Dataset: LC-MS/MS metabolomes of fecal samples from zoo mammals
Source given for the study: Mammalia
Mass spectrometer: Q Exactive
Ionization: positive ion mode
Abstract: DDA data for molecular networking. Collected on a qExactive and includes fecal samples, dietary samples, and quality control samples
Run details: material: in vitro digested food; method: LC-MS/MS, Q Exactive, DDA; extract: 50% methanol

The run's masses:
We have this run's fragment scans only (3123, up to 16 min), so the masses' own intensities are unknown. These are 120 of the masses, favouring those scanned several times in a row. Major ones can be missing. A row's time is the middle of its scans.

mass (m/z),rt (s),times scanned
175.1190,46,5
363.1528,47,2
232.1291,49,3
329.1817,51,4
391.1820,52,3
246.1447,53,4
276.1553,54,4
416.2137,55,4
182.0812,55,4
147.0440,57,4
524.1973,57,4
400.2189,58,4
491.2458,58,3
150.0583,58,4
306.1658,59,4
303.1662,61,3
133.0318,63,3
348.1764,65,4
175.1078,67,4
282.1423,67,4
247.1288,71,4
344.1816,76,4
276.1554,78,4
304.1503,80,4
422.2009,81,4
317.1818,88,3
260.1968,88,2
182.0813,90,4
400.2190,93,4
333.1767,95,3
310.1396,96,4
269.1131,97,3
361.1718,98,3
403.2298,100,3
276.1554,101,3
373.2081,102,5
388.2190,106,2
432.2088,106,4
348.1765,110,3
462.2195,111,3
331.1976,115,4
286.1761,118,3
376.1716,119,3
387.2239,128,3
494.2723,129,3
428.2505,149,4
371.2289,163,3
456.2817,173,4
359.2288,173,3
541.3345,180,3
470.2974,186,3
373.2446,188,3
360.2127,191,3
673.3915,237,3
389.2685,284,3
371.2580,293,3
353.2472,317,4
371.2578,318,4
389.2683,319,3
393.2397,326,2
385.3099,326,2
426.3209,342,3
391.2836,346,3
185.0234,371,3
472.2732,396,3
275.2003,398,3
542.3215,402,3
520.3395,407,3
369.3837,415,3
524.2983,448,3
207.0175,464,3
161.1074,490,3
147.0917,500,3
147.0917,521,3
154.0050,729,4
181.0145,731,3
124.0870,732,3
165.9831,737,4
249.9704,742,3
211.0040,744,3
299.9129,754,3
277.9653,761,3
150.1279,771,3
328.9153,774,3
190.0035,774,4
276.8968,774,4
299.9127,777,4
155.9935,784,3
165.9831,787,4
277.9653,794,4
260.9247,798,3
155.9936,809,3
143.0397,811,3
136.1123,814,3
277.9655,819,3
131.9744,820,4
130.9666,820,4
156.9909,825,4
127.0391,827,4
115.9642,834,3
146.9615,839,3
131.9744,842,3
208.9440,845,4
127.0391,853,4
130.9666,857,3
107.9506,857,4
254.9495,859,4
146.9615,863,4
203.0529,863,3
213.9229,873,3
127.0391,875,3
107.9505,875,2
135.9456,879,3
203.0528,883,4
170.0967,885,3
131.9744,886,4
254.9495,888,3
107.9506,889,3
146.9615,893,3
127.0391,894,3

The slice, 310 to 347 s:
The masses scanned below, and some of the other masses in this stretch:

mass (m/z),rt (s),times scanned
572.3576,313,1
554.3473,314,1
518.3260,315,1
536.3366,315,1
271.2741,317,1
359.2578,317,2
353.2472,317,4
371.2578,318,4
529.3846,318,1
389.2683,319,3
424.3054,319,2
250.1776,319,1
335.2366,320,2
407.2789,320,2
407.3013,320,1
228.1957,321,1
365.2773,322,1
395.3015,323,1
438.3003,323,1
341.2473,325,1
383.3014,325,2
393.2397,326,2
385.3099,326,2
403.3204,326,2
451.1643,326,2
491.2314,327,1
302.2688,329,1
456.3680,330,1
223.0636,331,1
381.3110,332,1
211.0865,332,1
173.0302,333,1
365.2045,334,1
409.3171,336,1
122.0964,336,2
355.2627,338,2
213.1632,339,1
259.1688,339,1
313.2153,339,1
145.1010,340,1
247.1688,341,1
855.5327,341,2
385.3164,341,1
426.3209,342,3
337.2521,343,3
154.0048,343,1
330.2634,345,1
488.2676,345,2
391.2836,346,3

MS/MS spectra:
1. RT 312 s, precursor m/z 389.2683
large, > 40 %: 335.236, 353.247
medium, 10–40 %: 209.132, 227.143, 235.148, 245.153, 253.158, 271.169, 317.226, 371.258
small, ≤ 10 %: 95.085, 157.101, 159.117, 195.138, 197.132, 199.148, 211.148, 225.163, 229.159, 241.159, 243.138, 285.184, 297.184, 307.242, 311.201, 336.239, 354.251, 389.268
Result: Ion formula C24H37O4+; adduct and structure open. Estimated probability 1.00. Class: Steroids and steroid derivatives.
Peaks:
389.268 C24H37O4+ (precursor)
371.258 C24H35O3+ (H2O lost)
353.247 C24H33O2+ (2 H2O lost)
335.236 C24H31O+ (3 H2O lost)
317.226 C24H29+
311.201 C21H27O2+
307.242 C23H31+
285.184 C19H25O2+
271.169 C18H23O2+
245.153 C16H21O2+
243.138 C16H19O2+
241.159 C17H21O+
229.159 C16H21O+
227.143 C16H19O+
225.163 C17H21+
211.148 C16H19+
209.132 C16H17+
199.148 C15H19+
197.132 C15H17+
195.138 C12H19O2+
159.117 C12H15+
157.101 C12H13+
95.085 C7H11+

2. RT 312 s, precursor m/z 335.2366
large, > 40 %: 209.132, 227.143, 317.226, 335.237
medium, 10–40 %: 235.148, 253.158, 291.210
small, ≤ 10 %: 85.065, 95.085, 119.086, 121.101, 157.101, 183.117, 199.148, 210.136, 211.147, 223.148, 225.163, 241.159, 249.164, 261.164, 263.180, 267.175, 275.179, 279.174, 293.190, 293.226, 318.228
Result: Ion formula probably C24H31O+. May be an in-source fragment. Estimated probability 0.85.
Peaks:
335.237 C24H31O+ (precursor)
317.226 C24H29+ (H2O lost)
293.226 C22H29+ (C2H2O lost)
293.190 C21H25O+ (C3H6 lost)
291.210 C22H27+ (C2H4O lost)
279.174 C20H23O+ (C4H8 lost)
275.179 C21H23+ (C3H8O lost)
267.175 C19H23O+ (C5H8 lost)
263.180 C20H23+ (C4H8O lost)
261.164 C20H21+ (C4H10O lost)
253.158 C18H21O+ (C6H10 lost)
249.164 C19H21+ (C5H10O lost)
241.159 C17H21O+ (C7H10 lost)
235.148 C18H19+
227.143 C16H19O+
225.163 C17H21+
223.148 C17H19+
211.147 C16H19+
209.132 C16H17+
199.148 C15H19+
183.117 C14H15+
157.101 C12H13+
121.101 C9H13+
119.086 C9H11+
95.085 C7H11+
85.065 C5H9O+

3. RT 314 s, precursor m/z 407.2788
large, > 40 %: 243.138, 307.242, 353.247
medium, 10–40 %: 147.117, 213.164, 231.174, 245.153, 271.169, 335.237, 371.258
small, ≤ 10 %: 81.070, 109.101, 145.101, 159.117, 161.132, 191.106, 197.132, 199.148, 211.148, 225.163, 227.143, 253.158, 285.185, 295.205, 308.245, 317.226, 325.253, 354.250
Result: [M+H]+, C24H38O5, CC(CCC(=O)O)C1CCC2C3C(O)CC4CC(O)CCC4(C)C3CC(=O)C12C, 3-alpha-7-beta-12-keto [level 2]. Compound class: Steroids and steroid derivatives.
Peaks:
371.258 C24H35O3+ (2 H2O lost)
353.247 C24H33O2+ (3 H2O lost)
335.237 C24H31O+
325.253 C23H33O+
317.226 C24H29+
307.242 C23H31+
295.205 C21H27O+
245.153 C16H21O2+
231.174 C16H23O+
213.164 C16H21+
211.148 C16H19+
199.148 C15H19+
197.132 C15H17+
191.106 C12H15O2+
161.132 C12H17+
159.117 C12H15+
147.117 C11H15+
145.101 C11H13+
109.101 C8H13+
81.070 C6H9+

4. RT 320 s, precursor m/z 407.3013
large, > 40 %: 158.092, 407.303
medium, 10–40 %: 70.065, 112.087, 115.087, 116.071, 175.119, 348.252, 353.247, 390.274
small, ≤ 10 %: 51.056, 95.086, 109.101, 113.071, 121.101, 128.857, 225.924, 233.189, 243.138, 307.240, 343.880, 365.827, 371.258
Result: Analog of FA 20:3 amide of arginine; mass difference -56.0626, -C4H8. (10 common, 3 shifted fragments) Ion C22H39N4O3+, neutral C22H38N4O3. The scaffold is a hypothesis.
Peaks:
407.303 C22H39N4O3+ (precursor)
390.274 C22H36N3O3+ (NH3 lost)
348.252 C19H32N4O2+•
175.119 C6H15N4O2+
158.092 C6H12N3O2+
121.101 C9H13+
116.071 C5H10NO2+
115.087 C5H11N2O+
113.071 C5H9N2O+
112.087 C5H10N3+
109.101 C8H13+
95.086 C7H11+
70.065 C4H8N+

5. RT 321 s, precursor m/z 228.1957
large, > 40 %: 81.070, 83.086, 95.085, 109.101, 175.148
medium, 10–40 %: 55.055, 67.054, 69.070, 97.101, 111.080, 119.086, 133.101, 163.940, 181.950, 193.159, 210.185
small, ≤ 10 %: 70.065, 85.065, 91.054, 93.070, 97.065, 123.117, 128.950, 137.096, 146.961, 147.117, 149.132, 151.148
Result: Ion formula C13H26NO2+; adduct and structure open. Estimated probability 1.00.
Peaks:
210.185 C13H24NO+ (H2O lost)
193.159 C13H21O+ (H2O + NH3 lost)
175.148 C13H19+ (2 H2O + NH3 lost)
151.148 C11H19+ (C2H7NO2 lost)
149.132 C11H17+
147.117 C11H15+
133.101 C10H13+
123.117 C9H15+
119.086 C9H11+
111.080 C7H11O+
109.101 C8H13+
97.101 C7H13+
97.065 C6H9O+
95.085 C7H11+
93.070 C7H9+
91.054 C7H7+
85.065 C5H9O+
83.086 C6H11+
81.070 C6H9+
70.065 C4H8N+
69.070 C5H9+
67.054 C5H7+
55.055 C4H7+

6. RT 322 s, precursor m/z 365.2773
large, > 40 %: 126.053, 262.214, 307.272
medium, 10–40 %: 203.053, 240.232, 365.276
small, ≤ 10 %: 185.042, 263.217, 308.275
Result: Lauramidopropyl betaine, CCCCCCCCCCCC(=O)NCCC[N+](C)(C)CC(=O)[O-] or a close isomer (C19H38N2O3, [M+Na]+). Estimated probability 0.94. Class: Carboxylic acids and derivatives.
Peaks:
365.276 C19H38N2NaO3+ (precursor)
307.272 C17H36N2NaO+ (C2H2O2 lost)
262.214 C15H29NNaO+
240.232 C15H30NO+
126.053 C4H9NNaO2+

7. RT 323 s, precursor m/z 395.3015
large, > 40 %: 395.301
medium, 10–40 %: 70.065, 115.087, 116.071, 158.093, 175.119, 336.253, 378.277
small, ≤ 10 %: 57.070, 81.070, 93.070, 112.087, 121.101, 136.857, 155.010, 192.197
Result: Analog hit: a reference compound | CCCCCCCCCCC(=O)NC(Cc1c[nH]cn1)C(=O)O | [M+NH4]+ | delta +54.0470 | +C4H6. 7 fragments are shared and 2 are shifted. So [M+NH4]+ of C21H35N3O3. The scaffold is a hypothesis.
Peaks:
395.301 C21H39N4O3+ (precursor)
336.253 C20H34NO3+ (CH5N3 lost)
175.119 C6H15N4O2+
158.093 C6H12N3O2+
116.071 C5H10NO2+
115.087 C5H11N2O+
112.087 C5H10N3+
81.070 C6H9+
70.065 C4H8N+

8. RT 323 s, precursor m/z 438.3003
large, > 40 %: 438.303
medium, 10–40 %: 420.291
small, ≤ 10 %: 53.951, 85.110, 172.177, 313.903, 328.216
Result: Ion formula C28H40NO3+; adduct and structure open. This scan alone may not settle the call. Estimated probability 0.94.
Peaks:
438.303 C28H40NO3+ (precursor)
420.291 C28H38NO2+ (H2O lost)

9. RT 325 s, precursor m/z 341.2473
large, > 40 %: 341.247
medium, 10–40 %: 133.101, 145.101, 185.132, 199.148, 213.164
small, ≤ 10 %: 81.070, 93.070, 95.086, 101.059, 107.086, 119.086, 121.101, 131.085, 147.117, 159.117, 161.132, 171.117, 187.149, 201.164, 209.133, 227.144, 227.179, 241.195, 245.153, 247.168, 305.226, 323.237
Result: Ion formula C23H33O2+; adduct and structure open. Estimated probability 0.99.
Peaks:
341.247 C23H33O2+ (precursor)
323.237 C23H31O+ (H2O lost)
305.226 C23H29+ (2 H2O lost)
245.153 C16H21O2+ (C7H12 lost)
241.195 C18H25+
227.179 C17H23+
227.144 C16H19O+
213.164 C16H21+
209.133 C16H17+
201.164 C15H21+
199.148 C15H19+
187.149 C14H19+
185.132 C14H17+
171.117 C13H15+
161.132 C12H17+
159.117 C12H15+
147.117 C11H15+
145.101 C11H13+
133.101 C10H13+
131.085 C10H11+
121.101 C9H13+
119.086 C9H11+
107.086 C8H11+
101.059 C5H9O2+
95.086 C7H11+
93.070 C7H9+
81.070 C6H9+

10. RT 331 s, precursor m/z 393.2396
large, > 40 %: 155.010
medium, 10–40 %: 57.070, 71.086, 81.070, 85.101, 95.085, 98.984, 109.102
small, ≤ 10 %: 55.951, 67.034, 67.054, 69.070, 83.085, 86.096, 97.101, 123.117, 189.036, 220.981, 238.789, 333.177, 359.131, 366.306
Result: Ion formula C19H38O6P+; adduct and structure open. Estimated probability 1.00. Class: Glycerophospholipids.
Peaks:
155.010 C3H8O5P+
123.117 C9H15+
109.102 C8H13+
98.984 H4O4P+
95.085 C7H11+
85.101 C6H13+
83.085 C6H11+
81.070 C6H9+
71.086 C5H11+
69.070 C5H9+
57.070 C4H9+

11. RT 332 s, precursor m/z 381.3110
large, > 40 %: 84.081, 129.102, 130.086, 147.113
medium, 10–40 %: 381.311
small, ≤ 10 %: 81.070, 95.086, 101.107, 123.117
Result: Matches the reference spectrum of FA 16:2 amide of lysine: C22H40N2O3, ion [M+H]+. Class: N-acyl amide.
Peaks:
381.311 C22H41N2O3+ (precursor)
147.113 C6H15N2O2+
130.086 C6H12NO2+
129.102 C6H13N2O+
123.117 C9H15+
101.107 C5H13N2+
95.086 C7H11+
84.081 C5H10N+
81.070 C6H9+

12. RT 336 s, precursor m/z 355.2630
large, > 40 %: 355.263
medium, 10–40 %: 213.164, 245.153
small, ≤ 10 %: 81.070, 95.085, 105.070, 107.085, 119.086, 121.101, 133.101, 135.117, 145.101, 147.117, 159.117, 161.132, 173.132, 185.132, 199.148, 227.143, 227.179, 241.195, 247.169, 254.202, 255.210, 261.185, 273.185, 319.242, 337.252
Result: Ion formula C24H35O2+; adduct and structure open. Estimated probability 1.00. Class: Steroids and steroid derivatives.
Peaks:
355.263 C24H35O2+ (precursor)
337.252 C24H33O+ (H2O lost)
319.242 C24H31+ (2 H2O lost)
273.185 C18H25O2+ (C6H10 lost)
261.185 C17H25O2+ (C7H10 lost)
254.202 C19H26+•
247.169 C16H23O2+
245.153 C16H21O2+
241.195 C18H25+
227.179 C17H23+
227.143 C16H19O+
213.164 C16H21+
199.148 C15H19+
185.132 C14H17+
173.132 C13H17+
161.132 C12H17+
159.117 C12H15+
147.117 C11H15+
145.101 C11H13+
135.117 C10H15+
133.101 C10H13+
121.101 C9H13+
119.086 C9H11+
107.085 C8H11+
105.070 C8H9+
95.085 C7H11+
81.070 C6H9+

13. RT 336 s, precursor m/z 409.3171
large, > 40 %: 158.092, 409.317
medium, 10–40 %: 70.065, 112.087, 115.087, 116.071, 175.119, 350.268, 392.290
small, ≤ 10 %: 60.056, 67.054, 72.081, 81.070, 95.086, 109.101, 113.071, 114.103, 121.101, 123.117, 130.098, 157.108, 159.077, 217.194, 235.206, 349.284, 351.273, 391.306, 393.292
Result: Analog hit: FA 14:1 amide of arginine | [M+H]+ | delta +26.0157 | +C2H2. 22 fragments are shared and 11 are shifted. Formula C22H40N4O3, [M+H]+. Reads as C2H2 more (two carbons and a double bond).
Peaks:
409.317 C22H41N4O3+ (precursor)
392.290 C22H38N3O3+ (NH3 lost)
391.306 C22H39N4O2+ (H2O lost)
350.268 C21H36NO3+ (CH5N3 lost)
349.284 C21H37N2O2+ (CH4N2O lost)
235.206 C16H27O+
217.194 C16H25+
175.119 C6H15N4O2+
159.077 C6H11N2O3+
158.092 C6H12N3O2+
157.108 C6H13N4O+
130.098 C5H12N3O+
121.101 C9H13+
116.071 C5H10NO2+
115.087 C5H11N2O+
114.103 C5H12N3+
113.071 C5H9N2O+
112.087 C5H10N3+
109.101 C8H13+
95.086 C7H11+
72.081 C4H10N+
70.065 C4H8N+

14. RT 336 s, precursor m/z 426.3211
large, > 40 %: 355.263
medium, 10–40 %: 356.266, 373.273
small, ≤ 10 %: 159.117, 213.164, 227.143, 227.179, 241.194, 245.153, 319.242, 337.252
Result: Putatively cholic acid (C24H40O5, [M+NH4]+): CC(CCC(=O)O)C1CCC2C3C(O)CC4CC(O)CCC4(C)C3CC(O)C12C No standard was run, so an isomer is possible. Compound class: Steroids and steroid derivatives.
Peaks:
373.273 C24H37O3+ (2 H2O + NH3 lost)
355.263 C24H35O2+
337.252 C24H33O+
227.179 C17H23+
213.164 C16H21+
159.117 C12H15+

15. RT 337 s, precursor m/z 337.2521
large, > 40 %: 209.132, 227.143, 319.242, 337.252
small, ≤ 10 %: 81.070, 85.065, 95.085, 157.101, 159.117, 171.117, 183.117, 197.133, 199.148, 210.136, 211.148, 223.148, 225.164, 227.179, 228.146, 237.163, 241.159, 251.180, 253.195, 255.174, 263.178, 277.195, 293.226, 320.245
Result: Ion formula probably C24H33O+. Estimated probability 0.84.
Peaks:
337.252 C24H33O+ (precursor)
319.242 C24H31+ (H2O lost)
293.226 C22H29+ (C2H4O lost)
241.159 C17H21O+ (C7H12 lost)
237.163 C18H21+
227.143 C16H19O+
225.164 C17H21+
223.148 C17H19+
211.148 C16H19+
209.132 C16H17+
199.148 C15H19+
183.117 C14H15+
171.117 C13H15+
85.065 C5H9O+

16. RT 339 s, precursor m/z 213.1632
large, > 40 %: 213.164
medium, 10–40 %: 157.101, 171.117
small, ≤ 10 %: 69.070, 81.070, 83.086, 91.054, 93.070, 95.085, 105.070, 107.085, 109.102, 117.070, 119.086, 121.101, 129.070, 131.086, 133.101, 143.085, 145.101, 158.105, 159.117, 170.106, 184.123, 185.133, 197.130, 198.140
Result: Ion formula C16H21+; adduct and structure open. Estimated probability 1.00.
Peaks:
213.164 C16H21+ (precursor)
185.133 C14H17+ (C2H4 lost)
171.117 C13H15+ (C3H6 lost)
159.117 C12H15+ (C4H6 lost)
157.101 C12H13+ (C4H8 lost)
145.101 C11H13+ (C5H8 lost)
143.085 C11H11+ (C5H10 lost)
133.101 C10H13+ (C6H8 lost)
131.086 C10H11+ (C6H10 lost)
129.070 C10H9+ (C6H12 lost)
121.101 C9H13+ (C7H8 lost)
119.086 C9H11+ (C7H10 lost)
117.070 C9H9+ (C7H12 lost)
109.102 C8H13+
107.085 C8H11+
105.070 C8H9+
95.085 C7H11+
93.070 C7H9+
91.054 C7H7+
83.086 C6H11+
81.070 C6H9+
69.070 C5H9+

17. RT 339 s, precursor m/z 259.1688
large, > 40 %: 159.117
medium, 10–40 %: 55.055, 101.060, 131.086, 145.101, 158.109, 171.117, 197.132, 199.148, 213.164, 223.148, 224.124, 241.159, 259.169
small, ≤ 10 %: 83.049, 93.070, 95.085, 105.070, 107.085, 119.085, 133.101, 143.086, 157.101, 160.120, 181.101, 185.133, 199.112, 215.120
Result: Ion formula C17H23O2+; adduct and structure open. Estimated probability 0.99.
Peaks:
259.169 C17H23O2+ (precursor)
241.159 C17H21O+ (H2O lost)
223.148 C17H19+ (2 H2O lost)
213.164 C16H21+ (CH2O2 lost)
199.148 C15H19+ (C2H4O2 lost)
199.112 C14H15O+ (C3H8O lost)
197.132 C15H17+ (C2H6O2 lost)
185.133 C14H17+ (C3H6O2 lost)
171.117 C13H15+ (C4H8O2 lost)
159.117 C12H15+
158.109 C12H14+•
157.101 C12H13+
145.101 C11H13+
133.101 C10H13+
131.086 C10H11+
101.060 C5H9O2+
83.049 C5H7O+
55.055 C4H7+

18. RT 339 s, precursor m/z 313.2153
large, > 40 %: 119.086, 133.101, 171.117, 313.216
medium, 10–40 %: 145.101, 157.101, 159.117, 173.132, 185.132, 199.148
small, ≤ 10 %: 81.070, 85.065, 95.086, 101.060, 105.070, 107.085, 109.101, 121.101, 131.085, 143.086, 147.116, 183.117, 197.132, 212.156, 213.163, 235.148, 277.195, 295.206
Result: Ion formula probably C21H29O2+. Estimated probability 0.81.
Peaks:
313.216 C21H29O2+ (precursor)
295.206 C21H27O+ (H2O lost)
277.195 C21H25+ (2 H2O lost)
235.148 C18H19+
213.163 C16H21+
199.148 C15H19+
197.132 C15H17+
185.132 C14H17+
183.117 C14H15+
173.132 C13H17+
171.117 C13H15+
159.117 C12H15+
157.101 C12H13+
147.116 C11H15+
145.101 C11H13+
143.086 C11H11+
133.101 C10H13+
131.085 C10H11+
121.101 C9H13+
119.086 C9H11+
109.101 C8H13+
107.085 C8H11+
105.070 C8H9+
101.060 C5H9O2+
95.086 C7H11+
85.065 C5H9O+
81.070 C6H9+

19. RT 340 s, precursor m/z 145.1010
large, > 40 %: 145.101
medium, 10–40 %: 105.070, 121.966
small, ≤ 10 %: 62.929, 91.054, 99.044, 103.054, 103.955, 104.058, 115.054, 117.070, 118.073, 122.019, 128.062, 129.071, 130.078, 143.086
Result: Ion formula C11H13+; adduct and structure open. Estimated probability 1.00.
Peaks:
145.101 C11H13+ (precursor)
130.078 C10H10+•
129.071 C10H9+ (CH4 lost)
117.070 C9H9+ (C2H4 lost)
115.054 C9H7+ (C2H6 lost)
105.070 C8H9+ (C3H4 lost)
103.054 C8H7+ (C3H6 lost)
91.054 C7H7+ (C4H6 lost)

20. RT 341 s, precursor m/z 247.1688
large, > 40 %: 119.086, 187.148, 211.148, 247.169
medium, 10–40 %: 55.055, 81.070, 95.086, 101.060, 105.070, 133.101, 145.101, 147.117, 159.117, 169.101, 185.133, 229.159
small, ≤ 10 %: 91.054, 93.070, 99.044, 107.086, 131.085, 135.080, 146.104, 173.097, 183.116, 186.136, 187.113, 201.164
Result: Ion formula C16H23O2+; adduct and structure open. Estimated probability 1.00.
Peaks:
247.169 C16H23O2+ (precursor)
229.159 C16H21O+ (H2O lost)
211.148 C16H19+ (2 H2O lost)
201.164 C15H21+ (CH2O2 lost)
187.148 C14H19+ (C2H4O2 lost)
187.113 C13H15O+ (C3H8O lost)
185.133 C14H17+ (C2H6O2 lost)
183.116 C14H15+
173.097 C12H13O+ (C4H10O lost)
169.101 C13H13+
159.117 C12H15+ (C4H8O2 lost)
147.117 C11H15+
145.101 C11H13+
135.080 C9H11O+
133.101 C10H13+
131.085 C10H11+
119.086 C9H11+
107.086 C8H11+
105.070 C8H9+
101.060 C5H9O2+
99.044 C5H7O2+
95.086 C7H11+
93.070 C7H9+
91.054 C7H7+
81.070 C6H9+
55.055 C4H7+

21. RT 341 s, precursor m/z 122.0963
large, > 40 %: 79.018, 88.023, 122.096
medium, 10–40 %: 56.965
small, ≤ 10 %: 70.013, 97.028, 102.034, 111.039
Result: Ion formula probably C8H12N+. May be an in-source fragment. Some main peaks are unassigned, so the spectrum may be mixed.

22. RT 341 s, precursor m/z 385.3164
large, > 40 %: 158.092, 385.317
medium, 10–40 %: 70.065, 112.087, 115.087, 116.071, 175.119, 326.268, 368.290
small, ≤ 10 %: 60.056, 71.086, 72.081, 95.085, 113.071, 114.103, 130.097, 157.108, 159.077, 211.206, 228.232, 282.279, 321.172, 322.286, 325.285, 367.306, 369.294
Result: Ion C20H41N4O3+, likely [M+H]+ of C20H40N4O3; structure open. Estimated probability 0.98. Class: Carboxylic acids and derivatives.
Peaks:
385.317 C20H41N4O3+ (precursor)
368.290 C20H38N3O3+ (NH3 lost)
367.306 C20H39N4O2+ (H2O lost)
326.268 C19H36NO3+ (CH5N3 lost)
325.285 C19H37N2O2+ (CH4N2O lost)
228.232 C14H30NO+
175.119 C6H15N4O2+
158.092 C6H12N3O2+
130.097 C5H12N3O+
116.071 C5H10NO2+
115.087 C5H11N2O+
114.103 C5H12N3+
113.071 C5H9N2O+
112.087 C5H10N3+
70.065 C4H8N+
Chance of each structure for C20H40N4O3 [M+H]+:
C14:0 N-Acyl Arginine, CCCCCCCCCCCCCC(=O)NC(CCCN=C(N)N)C(=O)O, p=0.21
none of these, p=0.79

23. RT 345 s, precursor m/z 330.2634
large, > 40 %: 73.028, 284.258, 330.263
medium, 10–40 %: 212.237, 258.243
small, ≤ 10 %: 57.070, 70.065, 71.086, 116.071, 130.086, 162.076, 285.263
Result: Ion formula C18H36NO4+; adduct and structure open. Estimated probability 0.96. Class: Carboxylic acids and derivatives.
Peaks:
330.263 C18H36NO4+ (precursor)
284.258 C17H34NO2+ (CH2O2 lost)
258.243 C15H32NO2+ (C3H4O2 lost)
212.237 C14H30N+
116.071 C5H10NO2+
73.028 C3H5O2+
57.070 C4H9+

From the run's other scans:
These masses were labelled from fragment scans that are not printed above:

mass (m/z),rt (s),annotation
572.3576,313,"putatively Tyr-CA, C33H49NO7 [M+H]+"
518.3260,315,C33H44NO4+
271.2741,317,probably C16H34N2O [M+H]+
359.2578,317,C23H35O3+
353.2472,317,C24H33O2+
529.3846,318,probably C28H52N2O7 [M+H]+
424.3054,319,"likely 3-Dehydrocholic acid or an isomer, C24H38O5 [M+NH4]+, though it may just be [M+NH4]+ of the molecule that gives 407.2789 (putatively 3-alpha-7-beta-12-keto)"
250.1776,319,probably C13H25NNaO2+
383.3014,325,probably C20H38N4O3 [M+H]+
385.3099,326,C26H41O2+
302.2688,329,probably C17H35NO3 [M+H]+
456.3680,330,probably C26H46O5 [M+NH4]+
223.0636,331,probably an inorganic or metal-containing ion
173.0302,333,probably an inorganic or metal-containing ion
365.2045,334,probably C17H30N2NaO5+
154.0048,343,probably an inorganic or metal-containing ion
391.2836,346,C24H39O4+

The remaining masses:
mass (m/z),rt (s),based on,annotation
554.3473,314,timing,probably [M+H-H2O]+ of the molecule that gives 572.3576 (putatively Tyr-CA)
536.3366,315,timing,probably [M+H-2H2O]+ of the molecule that gives 572.3576 (putatively Tyr-CA)
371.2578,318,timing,probably [M+H-2H2O]+ of the molecule that gives 407.2789 (putatively 3-alpha-7-beta-12-keto)
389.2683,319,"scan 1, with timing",probably [M+H-H2O]+ of the molecule that gives 407.2789 (putatively 3-alpha-7-beta-12-keto)
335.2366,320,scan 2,tentatively C24H31O+
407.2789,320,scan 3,"putatively 3-alpha-7-beta-12-keto, C24H38O5 [M+H]+"
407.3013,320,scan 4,C22H39N4O3+
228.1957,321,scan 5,C13H26NO2+
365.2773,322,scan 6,"Lauramidopropyl betaine or an isomer, C19H38N2O3 [M+Na]+, usually a lab contaminant"
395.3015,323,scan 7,probably C21H35N3O3 [M+NH4]+
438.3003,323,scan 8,probably C28H40NO3+
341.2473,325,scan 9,C23H33O2+
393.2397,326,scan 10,C19H38O6P+
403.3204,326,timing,probably [M+H-2H2O]+ of the molecule that gives 456.3680 (C26H46O5)
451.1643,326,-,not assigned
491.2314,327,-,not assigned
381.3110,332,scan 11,"putatively FA 16:2 amide of lysine, C22H40N2O3 [M+H]+"
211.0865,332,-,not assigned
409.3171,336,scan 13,probably C22H40N4O3 [M+H]+
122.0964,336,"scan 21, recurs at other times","tentatively C8H12N+ (the spectrum may be mixed) (perhaps background, or a peak's tail)"
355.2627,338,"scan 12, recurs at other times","C24H35O2+ (perhaps background, or a peak's tail)"
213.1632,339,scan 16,C16H21+
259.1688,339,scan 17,C17H23O2+
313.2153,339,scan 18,tentatively C21H29O2+
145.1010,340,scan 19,C11H13+
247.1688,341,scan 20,C16H23O2+
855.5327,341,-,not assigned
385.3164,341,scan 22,probably C20H40N4O3 [M+H]+
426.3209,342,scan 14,"putatively cholic acid, C24H40O5 [M+NH4]+"
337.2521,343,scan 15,tentatively C24H33O+
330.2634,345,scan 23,C18H36NO4+
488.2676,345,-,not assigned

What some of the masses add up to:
- At 313 s, 3 masses probably come from one molecule, putatively Tyr-CA (C33H49NO7): 572.3576 [M+H]+, 554.3473 [M+H-H2O]+ and 536.3366 [M+H-2H2O]+.
- At 320 s, 3 masses probably come from one molecule, putatively 3-alpha-7-beta-12-keto (C24H38O5): 407.2789 [M+H]+, 389.2683 [M+H-H2O]+ and 371.2578 [M+H-2H2O]+.
- At 330 s, 2 masses probably come from one molecule, C26H46O5: 456.3680 [M+NH4]+ and 403.3204 [M+H-2H2O]+.